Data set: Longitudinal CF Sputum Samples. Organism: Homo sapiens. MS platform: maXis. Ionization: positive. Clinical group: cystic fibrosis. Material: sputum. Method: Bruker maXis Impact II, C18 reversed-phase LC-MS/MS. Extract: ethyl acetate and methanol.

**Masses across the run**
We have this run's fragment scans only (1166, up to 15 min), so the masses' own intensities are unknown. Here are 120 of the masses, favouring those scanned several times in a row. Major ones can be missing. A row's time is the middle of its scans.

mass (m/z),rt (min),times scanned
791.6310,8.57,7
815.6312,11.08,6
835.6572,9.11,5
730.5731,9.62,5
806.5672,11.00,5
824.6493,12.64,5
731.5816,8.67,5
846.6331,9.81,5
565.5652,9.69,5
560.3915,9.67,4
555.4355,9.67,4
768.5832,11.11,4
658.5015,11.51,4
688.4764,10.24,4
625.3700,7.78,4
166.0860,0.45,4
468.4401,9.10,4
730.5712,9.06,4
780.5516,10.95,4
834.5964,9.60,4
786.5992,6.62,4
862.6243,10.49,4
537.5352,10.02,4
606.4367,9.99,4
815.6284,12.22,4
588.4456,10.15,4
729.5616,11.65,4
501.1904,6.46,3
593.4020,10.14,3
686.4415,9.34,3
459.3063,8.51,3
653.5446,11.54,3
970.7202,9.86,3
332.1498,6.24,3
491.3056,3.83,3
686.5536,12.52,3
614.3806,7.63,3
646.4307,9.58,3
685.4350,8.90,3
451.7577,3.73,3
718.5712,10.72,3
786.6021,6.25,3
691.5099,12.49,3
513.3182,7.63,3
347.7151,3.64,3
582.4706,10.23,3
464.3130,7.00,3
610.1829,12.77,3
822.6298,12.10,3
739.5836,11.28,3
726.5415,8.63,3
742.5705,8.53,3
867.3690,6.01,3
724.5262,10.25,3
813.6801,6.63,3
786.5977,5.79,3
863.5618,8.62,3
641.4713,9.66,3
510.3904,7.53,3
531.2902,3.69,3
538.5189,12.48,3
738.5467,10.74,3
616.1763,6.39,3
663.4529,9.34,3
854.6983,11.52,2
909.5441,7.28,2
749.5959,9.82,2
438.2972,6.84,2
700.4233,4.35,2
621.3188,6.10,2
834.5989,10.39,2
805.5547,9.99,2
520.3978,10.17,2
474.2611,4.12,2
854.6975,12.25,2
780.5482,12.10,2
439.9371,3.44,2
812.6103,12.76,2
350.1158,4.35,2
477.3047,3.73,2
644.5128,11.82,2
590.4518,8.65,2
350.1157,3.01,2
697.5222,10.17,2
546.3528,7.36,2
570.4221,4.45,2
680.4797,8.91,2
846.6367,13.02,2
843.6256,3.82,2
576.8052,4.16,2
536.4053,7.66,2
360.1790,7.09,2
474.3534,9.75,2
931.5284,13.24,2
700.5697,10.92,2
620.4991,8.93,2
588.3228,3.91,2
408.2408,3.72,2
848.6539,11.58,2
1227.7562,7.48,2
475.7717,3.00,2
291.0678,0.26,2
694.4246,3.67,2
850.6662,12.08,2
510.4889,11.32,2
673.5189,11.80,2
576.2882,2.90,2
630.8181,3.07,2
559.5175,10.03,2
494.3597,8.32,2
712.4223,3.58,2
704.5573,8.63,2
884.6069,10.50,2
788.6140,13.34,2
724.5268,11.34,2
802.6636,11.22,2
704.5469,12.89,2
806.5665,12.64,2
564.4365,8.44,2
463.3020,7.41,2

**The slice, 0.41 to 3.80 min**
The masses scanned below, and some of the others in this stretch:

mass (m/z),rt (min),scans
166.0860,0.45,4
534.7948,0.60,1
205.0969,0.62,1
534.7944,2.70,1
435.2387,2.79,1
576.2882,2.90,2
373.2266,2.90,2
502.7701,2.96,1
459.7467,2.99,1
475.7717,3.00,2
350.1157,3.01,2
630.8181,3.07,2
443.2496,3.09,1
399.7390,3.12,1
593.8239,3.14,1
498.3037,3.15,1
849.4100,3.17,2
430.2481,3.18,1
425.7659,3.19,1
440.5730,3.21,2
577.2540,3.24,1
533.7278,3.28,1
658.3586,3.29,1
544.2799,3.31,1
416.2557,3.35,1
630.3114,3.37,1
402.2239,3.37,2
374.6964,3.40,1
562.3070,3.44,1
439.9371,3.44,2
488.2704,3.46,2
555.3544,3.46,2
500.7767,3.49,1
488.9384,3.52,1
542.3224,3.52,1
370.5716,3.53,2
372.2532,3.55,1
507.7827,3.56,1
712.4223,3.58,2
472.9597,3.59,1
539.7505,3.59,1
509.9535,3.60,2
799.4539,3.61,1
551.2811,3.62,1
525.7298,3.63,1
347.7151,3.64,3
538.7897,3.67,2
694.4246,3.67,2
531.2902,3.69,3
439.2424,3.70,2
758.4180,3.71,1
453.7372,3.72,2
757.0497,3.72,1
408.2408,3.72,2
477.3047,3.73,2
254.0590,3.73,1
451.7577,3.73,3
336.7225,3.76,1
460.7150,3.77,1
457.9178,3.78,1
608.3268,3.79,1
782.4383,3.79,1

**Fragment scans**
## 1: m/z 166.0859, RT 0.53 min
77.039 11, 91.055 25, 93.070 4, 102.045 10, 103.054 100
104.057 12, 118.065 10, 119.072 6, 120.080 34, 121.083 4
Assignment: Level 3: C9H11NO2 | [M+H]+ | Phenylalanine or isomer | NC(Cc1ccccc1)C(=O)O. (Organic acids and derivatives > Carboxylic acids and derivatives).
Peak assignments: 77.039 C6H5+ | 91.055 C7H7+ | 93.070 C7H9+ | 102.045 C8H6+• | 103.054 C8H7+ | 118.065 C8H8N+ | 120.080 C8H10N+

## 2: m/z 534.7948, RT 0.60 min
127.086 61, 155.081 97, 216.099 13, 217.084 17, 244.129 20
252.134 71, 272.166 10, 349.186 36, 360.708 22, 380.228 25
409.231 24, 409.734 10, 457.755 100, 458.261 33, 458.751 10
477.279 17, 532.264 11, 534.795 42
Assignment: Small ions: 127.086 C6H11N2O+.

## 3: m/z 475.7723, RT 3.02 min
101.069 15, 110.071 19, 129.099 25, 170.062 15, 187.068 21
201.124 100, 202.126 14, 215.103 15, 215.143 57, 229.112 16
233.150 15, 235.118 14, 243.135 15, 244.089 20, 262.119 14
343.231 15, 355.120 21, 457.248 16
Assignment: Small ions: 110.071 C5H8N3+. Often a marker: 110.071 (histidine immonium); isomers are possible.

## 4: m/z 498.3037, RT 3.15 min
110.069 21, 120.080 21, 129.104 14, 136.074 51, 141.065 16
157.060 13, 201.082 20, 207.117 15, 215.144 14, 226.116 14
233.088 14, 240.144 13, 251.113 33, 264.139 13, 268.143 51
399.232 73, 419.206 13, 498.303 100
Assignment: Likely formula C22H39N7O6 ([M+H]+, ion C22H40N7O6+). A better scan would help confirm this. Confidence 0.86.
Ranked candidates for C22H39N7O6 [M+H]+: CC(C)CC(NC(=O)C(CCCNC(=N)N)NC(=O)C1CCC(=O)N1)C(=O)NC(C(=O)O)C(C)C (in silico), p=0.10 | CCC(C)C(NC(=O)C(CCCNC(=N)N)NC(=O)C1CCC(=O)N1)C(=O)NC(C(=O)O)C(C)C (in silico), p=0.04 | not listed, p=0.86
Peak assignments: 120.080 C8H10N+ | 136.074 C6H8N4+• | 141.065 C6H9N2O2+ | 157.060 C6H9N2O3+ | 207.117 C16H15+ | 215.144 C15H19O+ | 233.088 C7H13N4O5+ | 251.113 C11H15N4O3+ | 268.143 C16H18N3O+ | 498.303 precursor

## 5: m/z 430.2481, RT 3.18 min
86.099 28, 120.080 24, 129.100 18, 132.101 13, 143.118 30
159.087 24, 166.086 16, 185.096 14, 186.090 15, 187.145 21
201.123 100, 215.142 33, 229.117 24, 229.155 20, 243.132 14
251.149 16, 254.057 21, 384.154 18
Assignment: Small ions: 166.086 C9H12NO2+, 143.118 C7H15N2O+, 120.080 C8H10N+. Often a marker: 120.080 (phenylalanine immonium); isomers are possible.

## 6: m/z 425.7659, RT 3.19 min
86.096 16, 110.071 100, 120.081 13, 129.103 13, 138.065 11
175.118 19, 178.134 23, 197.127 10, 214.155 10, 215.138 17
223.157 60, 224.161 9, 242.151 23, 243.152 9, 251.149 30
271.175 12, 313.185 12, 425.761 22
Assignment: Small ions: 129.103 C6H13N2O+, 110.071 C5H8N3+, 86.096 C5H12N+. Often a marker: 110.071 (histidine immonium), 86.096 (leucine or isoleucine immonium); isomers are possible.

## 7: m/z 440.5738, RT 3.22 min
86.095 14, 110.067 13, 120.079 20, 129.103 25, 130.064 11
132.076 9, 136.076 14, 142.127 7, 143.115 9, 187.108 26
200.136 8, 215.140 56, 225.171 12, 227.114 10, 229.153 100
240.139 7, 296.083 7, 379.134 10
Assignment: Small ions: 136.076 C8H10NO+, 129.103 C6H13N2O+.

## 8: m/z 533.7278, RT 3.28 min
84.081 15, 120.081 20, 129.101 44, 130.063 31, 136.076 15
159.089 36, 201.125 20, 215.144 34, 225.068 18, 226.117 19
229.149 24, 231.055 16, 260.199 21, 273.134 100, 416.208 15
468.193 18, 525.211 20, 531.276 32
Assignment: Small ions: 120.081 C8H10N+, 84.081 C5H10N+. Often a marker: 120.081 (phenylalanine immonium), 84.081 (lysine or pipecolate immonium); isomers are possible.

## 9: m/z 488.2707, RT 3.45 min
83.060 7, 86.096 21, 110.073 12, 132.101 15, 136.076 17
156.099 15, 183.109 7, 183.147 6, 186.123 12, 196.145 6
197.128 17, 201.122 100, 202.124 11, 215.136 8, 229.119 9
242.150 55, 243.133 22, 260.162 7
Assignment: Likely formula C21H37N5O8 ([M+H]+, ion C21H38N5O8+). Confidence 0.90.
Peak assignments: 83.060 C4H7N2+ | 86.096 C5H12N+ | 132.101 C6H14NO2+ | 136.076 C8H10NO+ | 183.109 C4H15N4O4+ | 186.123 C8H16N3O2+ | 196.145 C10H18N3O+ | 197.128 C10H17N2O2+ | 201.122 C9H17N2O3+ | 229.119 C10H17N2O4+ | 242.150 C11H20N3O3+ | 243.133 C11H19N2O4+

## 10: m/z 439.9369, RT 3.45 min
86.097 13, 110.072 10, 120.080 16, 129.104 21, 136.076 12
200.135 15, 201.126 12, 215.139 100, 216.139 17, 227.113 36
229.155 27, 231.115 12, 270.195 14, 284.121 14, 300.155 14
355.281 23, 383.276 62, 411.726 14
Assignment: Small ions: 136.076 C8H10NO+, 120.080 C8H10N+. Often a marker: 120.080 (phenylalanine immonium); isomers are possible.

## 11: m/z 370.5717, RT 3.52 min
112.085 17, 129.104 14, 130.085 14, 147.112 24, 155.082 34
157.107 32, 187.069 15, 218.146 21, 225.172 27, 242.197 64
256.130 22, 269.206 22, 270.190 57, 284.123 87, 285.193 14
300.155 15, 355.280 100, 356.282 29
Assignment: Small ions: 147.112 C6H15N2O2+.

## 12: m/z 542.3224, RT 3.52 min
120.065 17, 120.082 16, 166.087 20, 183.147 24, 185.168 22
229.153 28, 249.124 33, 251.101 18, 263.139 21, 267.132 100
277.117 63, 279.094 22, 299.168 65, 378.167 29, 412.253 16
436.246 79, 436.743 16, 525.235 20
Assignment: Small ions: 166.087 C9H12NO2+, 120.065 C4H10NO3+.

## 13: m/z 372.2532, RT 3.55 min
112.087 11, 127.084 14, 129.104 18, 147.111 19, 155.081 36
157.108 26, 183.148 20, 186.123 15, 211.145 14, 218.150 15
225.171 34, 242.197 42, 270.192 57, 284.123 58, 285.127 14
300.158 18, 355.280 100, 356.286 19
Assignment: Small ions: 157.108 C6H13N4O+.

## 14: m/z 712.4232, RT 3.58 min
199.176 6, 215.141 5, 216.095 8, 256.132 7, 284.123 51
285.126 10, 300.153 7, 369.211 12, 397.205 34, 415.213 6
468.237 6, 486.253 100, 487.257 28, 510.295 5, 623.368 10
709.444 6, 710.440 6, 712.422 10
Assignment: Likely formula C33H57N7O10 ([M+H]+, ion C33H58N7O10+). Confidence 0.90.
Peak assignments: 256.132 C16H18NO2+ | 284.123 C12H18N3O5+ | 397.205 C17H33O10+ | 415.213 C13H31N6O9+ | 486.253 C21H36N5O8+ | 712.422 precursor

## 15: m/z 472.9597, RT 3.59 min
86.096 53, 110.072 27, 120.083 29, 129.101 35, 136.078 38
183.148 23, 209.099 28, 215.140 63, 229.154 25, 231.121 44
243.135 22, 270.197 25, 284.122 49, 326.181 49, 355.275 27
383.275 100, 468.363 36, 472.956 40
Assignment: Small ions: 86.096 C5H12N+. Often a marker: 86.096 (leucine or isoleucine immonium); isomers are possible.

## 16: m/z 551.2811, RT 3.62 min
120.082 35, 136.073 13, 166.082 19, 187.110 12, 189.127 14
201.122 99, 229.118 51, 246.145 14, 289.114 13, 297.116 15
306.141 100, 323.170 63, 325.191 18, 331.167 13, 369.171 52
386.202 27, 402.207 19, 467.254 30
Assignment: Likely formula C25H38N6O8 ([M+H]+, ion C25H39N6O8+). Confidence 0.91.
Peak assignments: 166.082 C4H12N3O4+ | 187.110 C11H13N3+• | 189.127 C13H17O+ | 229.118 C10H17N2O4+ | 289.114 C10H17N4O6+ | 325.191 C20H25N2O2+ | 369.171 C11H25N6O8+ | 386.202 C16H28N5O6+

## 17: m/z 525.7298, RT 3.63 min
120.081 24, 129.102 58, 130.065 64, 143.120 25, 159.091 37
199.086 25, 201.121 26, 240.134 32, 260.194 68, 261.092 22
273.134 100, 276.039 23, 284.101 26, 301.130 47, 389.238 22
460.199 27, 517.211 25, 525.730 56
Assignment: Small ions: 159.091 C10H11N2+, 130.065 C9H8N+, 129.102 C6H13N2O+, 120.081 C8H10N+. Often a marker: 159.091 (tryptophan immonium), 130.065 (indole methylene), 120.081 (phenylalanine immonium); isomers are possible.

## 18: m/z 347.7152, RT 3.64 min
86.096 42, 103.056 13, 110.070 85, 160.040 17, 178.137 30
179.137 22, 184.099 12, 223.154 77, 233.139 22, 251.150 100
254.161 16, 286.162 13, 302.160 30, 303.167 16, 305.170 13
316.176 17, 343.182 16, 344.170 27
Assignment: Small ions: 110.070 C5H8N3+, 86.096 C5H12N+. Often a marker: 110.070 (histidine immonium), 86.096 (leucine or isoleucine immonium); isomers are possible.

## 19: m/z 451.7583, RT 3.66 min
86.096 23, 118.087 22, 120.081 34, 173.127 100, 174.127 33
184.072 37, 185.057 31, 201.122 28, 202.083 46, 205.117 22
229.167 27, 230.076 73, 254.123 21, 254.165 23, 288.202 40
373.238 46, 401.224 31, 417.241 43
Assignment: Small ions: 120.081 C8H10N+, 86.096 C5H12N+. Often a marker: 120.081 (phenylalanine immonium); isomers are possible.

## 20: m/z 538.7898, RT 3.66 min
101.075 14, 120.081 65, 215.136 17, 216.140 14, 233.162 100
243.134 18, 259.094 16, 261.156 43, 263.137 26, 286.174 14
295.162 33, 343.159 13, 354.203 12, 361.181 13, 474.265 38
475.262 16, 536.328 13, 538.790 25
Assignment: Small ions: 120.081 C8H10N+. Often a marker: 120.081 (phenylalanine immonium); isomers are possible.

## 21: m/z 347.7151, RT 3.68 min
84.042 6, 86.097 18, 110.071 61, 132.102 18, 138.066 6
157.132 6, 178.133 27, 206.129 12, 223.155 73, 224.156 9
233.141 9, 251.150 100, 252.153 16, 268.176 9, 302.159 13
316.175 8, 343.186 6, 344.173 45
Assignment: Small ions: 110.071 C5H8N3+, 86.097 C5H12N+. Often a marker: 110.071 (histidine immonium), 86.097 (leucine or isoleucine immonium); isomers are possible.

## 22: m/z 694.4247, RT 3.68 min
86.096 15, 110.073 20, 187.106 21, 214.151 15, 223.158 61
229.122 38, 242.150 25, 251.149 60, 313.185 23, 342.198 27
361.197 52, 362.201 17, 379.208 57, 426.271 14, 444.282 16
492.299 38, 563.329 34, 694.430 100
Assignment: Small ions: 86.096 C5H12N+. Often a marker: 86.096 (leucine or isoleucine immonium); isomers are possible.

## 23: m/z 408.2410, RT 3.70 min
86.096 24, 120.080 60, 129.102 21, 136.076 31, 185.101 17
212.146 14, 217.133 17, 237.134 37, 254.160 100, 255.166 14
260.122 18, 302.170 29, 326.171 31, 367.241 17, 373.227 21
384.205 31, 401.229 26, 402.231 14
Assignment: Small ions: 136.076 C8H10NO+, 129.102 C6H13N2O+, 120.080 C8H10N+. Often a marker: 136.076 (tyrosine immonium), 120.080 (phenylalanine immonium); isomers are possible.

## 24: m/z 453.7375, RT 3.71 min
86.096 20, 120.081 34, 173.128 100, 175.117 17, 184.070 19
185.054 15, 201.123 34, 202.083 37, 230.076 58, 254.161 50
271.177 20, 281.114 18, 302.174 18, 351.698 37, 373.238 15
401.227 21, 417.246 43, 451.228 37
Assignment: Small ions: 173.128 C8H17N2O2+, 86.096 C5H12N+.

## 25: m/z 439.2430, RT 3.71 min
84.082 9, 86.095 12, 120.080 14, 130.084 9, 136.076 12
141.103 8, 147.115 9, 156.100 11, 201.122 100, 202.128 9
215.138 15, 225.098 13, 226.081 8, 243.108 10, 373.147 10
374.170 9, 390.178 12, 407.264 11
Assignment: Small ions: 136.076 C8H10NO+.

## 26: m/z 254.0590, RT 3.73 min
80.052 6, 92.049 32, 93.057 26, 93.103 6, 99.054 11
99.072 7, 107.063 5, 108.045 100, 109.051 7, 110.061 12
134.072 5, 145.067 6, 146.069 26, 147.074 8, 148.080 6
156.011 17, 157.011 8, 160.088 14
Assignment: Likely formula C10H11N3O3S ([M+H]+, ion C10H12N3O3S+). Confidence 0.99. Likely class: Benzene and substituted derivatives.
Peak assignments: 92.049 C6H6N+ | 93.057 C6H7N+• | 108.045 C6H6NO+ | 156.011 C6H6NO2S+

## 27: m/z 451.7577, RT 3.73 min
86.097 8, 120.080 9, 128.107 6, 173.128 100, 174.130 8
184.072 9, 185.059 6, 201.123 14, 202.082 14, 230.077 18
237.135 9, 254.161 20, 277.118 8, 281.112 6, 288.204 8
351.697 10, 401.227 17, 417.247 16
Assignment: Small ions: 173.128 C8H17N2O2+, 128.107 C7H14NO+, 120.080 C8H10N+.

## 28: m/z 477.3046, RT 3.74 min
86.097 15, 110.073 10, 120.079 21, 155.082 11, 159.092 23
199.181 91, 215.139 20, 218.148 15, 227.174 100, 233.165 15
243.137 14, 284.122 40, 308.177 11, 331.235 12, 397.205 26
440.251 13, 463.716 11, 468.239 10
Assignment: Small ions: 159.092 C10H11N2+, 155.082 C7H11N2O2+. Often a marker: 159.092 (tryptophan immonium); isomers are possible.

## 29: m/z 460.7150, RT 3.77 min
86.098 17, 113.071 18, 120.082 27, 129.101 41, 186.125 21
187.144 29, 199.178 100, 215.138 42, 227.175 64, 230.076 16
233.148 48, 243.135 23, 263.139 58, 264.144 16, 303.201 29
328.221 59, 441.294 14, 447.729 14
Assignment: Small ions: 113.071 C5H9N2O+.

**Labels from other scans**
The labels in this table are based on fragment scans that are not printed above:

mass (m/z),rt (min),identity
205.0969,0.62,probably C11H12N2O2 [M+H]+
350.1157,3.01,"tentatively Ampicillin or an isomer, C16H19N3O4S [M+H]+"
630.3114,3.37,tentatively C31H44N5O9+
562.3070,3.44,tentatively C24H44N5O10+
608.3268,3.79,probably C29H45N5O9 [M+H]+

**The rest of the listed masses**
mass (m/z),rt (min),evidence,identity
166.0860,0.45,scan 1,"tentatively Phenylalanine or an isomer, C9H11NO2 [M+H]+"
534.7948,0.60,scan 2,unlabelled
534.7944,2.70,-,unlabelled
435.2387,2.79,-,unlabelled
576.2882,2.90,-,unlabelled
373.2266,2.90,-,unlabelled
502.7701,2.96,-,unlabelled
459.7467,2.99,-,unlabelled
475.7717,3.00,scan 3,unlabelled
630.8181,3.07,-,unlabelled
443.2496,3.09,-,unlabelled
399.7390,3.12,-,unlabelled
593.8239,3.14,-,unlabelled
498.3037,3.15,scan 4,probably C22H39N7O6 [M+H]+
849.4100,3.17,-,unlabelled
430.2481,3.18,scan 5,unlabelled
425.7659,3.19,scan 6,unlabelled
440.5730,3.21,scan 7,unlabelled
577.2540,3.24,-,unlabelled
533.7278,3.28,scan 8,unlabelled
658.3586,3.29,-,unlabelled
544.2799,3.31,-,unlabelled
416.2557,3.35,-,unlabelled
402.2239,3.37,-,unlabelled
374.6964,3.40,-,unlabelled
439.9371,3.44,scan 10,unlabelled
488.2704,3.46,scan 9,probably C21H37N5O8 [M+H]+
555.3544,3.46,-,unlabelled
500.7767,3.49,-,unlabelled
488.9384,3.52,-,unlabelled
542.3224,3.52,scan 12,unlabelled
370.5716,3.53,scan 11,unlabelled
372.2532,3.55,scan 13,unlabelled
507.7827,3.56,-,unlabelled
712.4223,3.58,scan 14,probably C33H57N7O10 [M+H]+
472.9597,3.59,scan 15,unlabelled
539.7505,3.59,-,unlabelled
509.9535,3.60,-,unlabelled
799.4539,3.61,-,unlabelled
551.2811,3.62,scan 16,probably C25H38N6O8 [M+H]+
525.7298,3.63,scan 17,unlabelled
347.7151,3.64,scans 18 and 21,unlabelled
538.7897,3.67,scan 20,unlabelled
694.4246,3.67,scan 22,unlabelled
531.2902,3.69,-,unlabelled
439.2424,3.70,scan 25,unlabelled
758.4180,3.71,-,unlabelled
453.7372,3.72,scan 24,unlabelled
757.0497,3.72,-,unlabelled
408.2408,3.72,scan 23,unlabelled
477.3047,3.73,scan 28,unlabelled
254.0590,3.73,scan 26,probably C10H11N3O3S [M+H]+
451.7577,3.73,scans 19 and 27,unlabelled
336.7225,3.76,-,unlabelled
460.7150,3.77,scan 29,unlabelled
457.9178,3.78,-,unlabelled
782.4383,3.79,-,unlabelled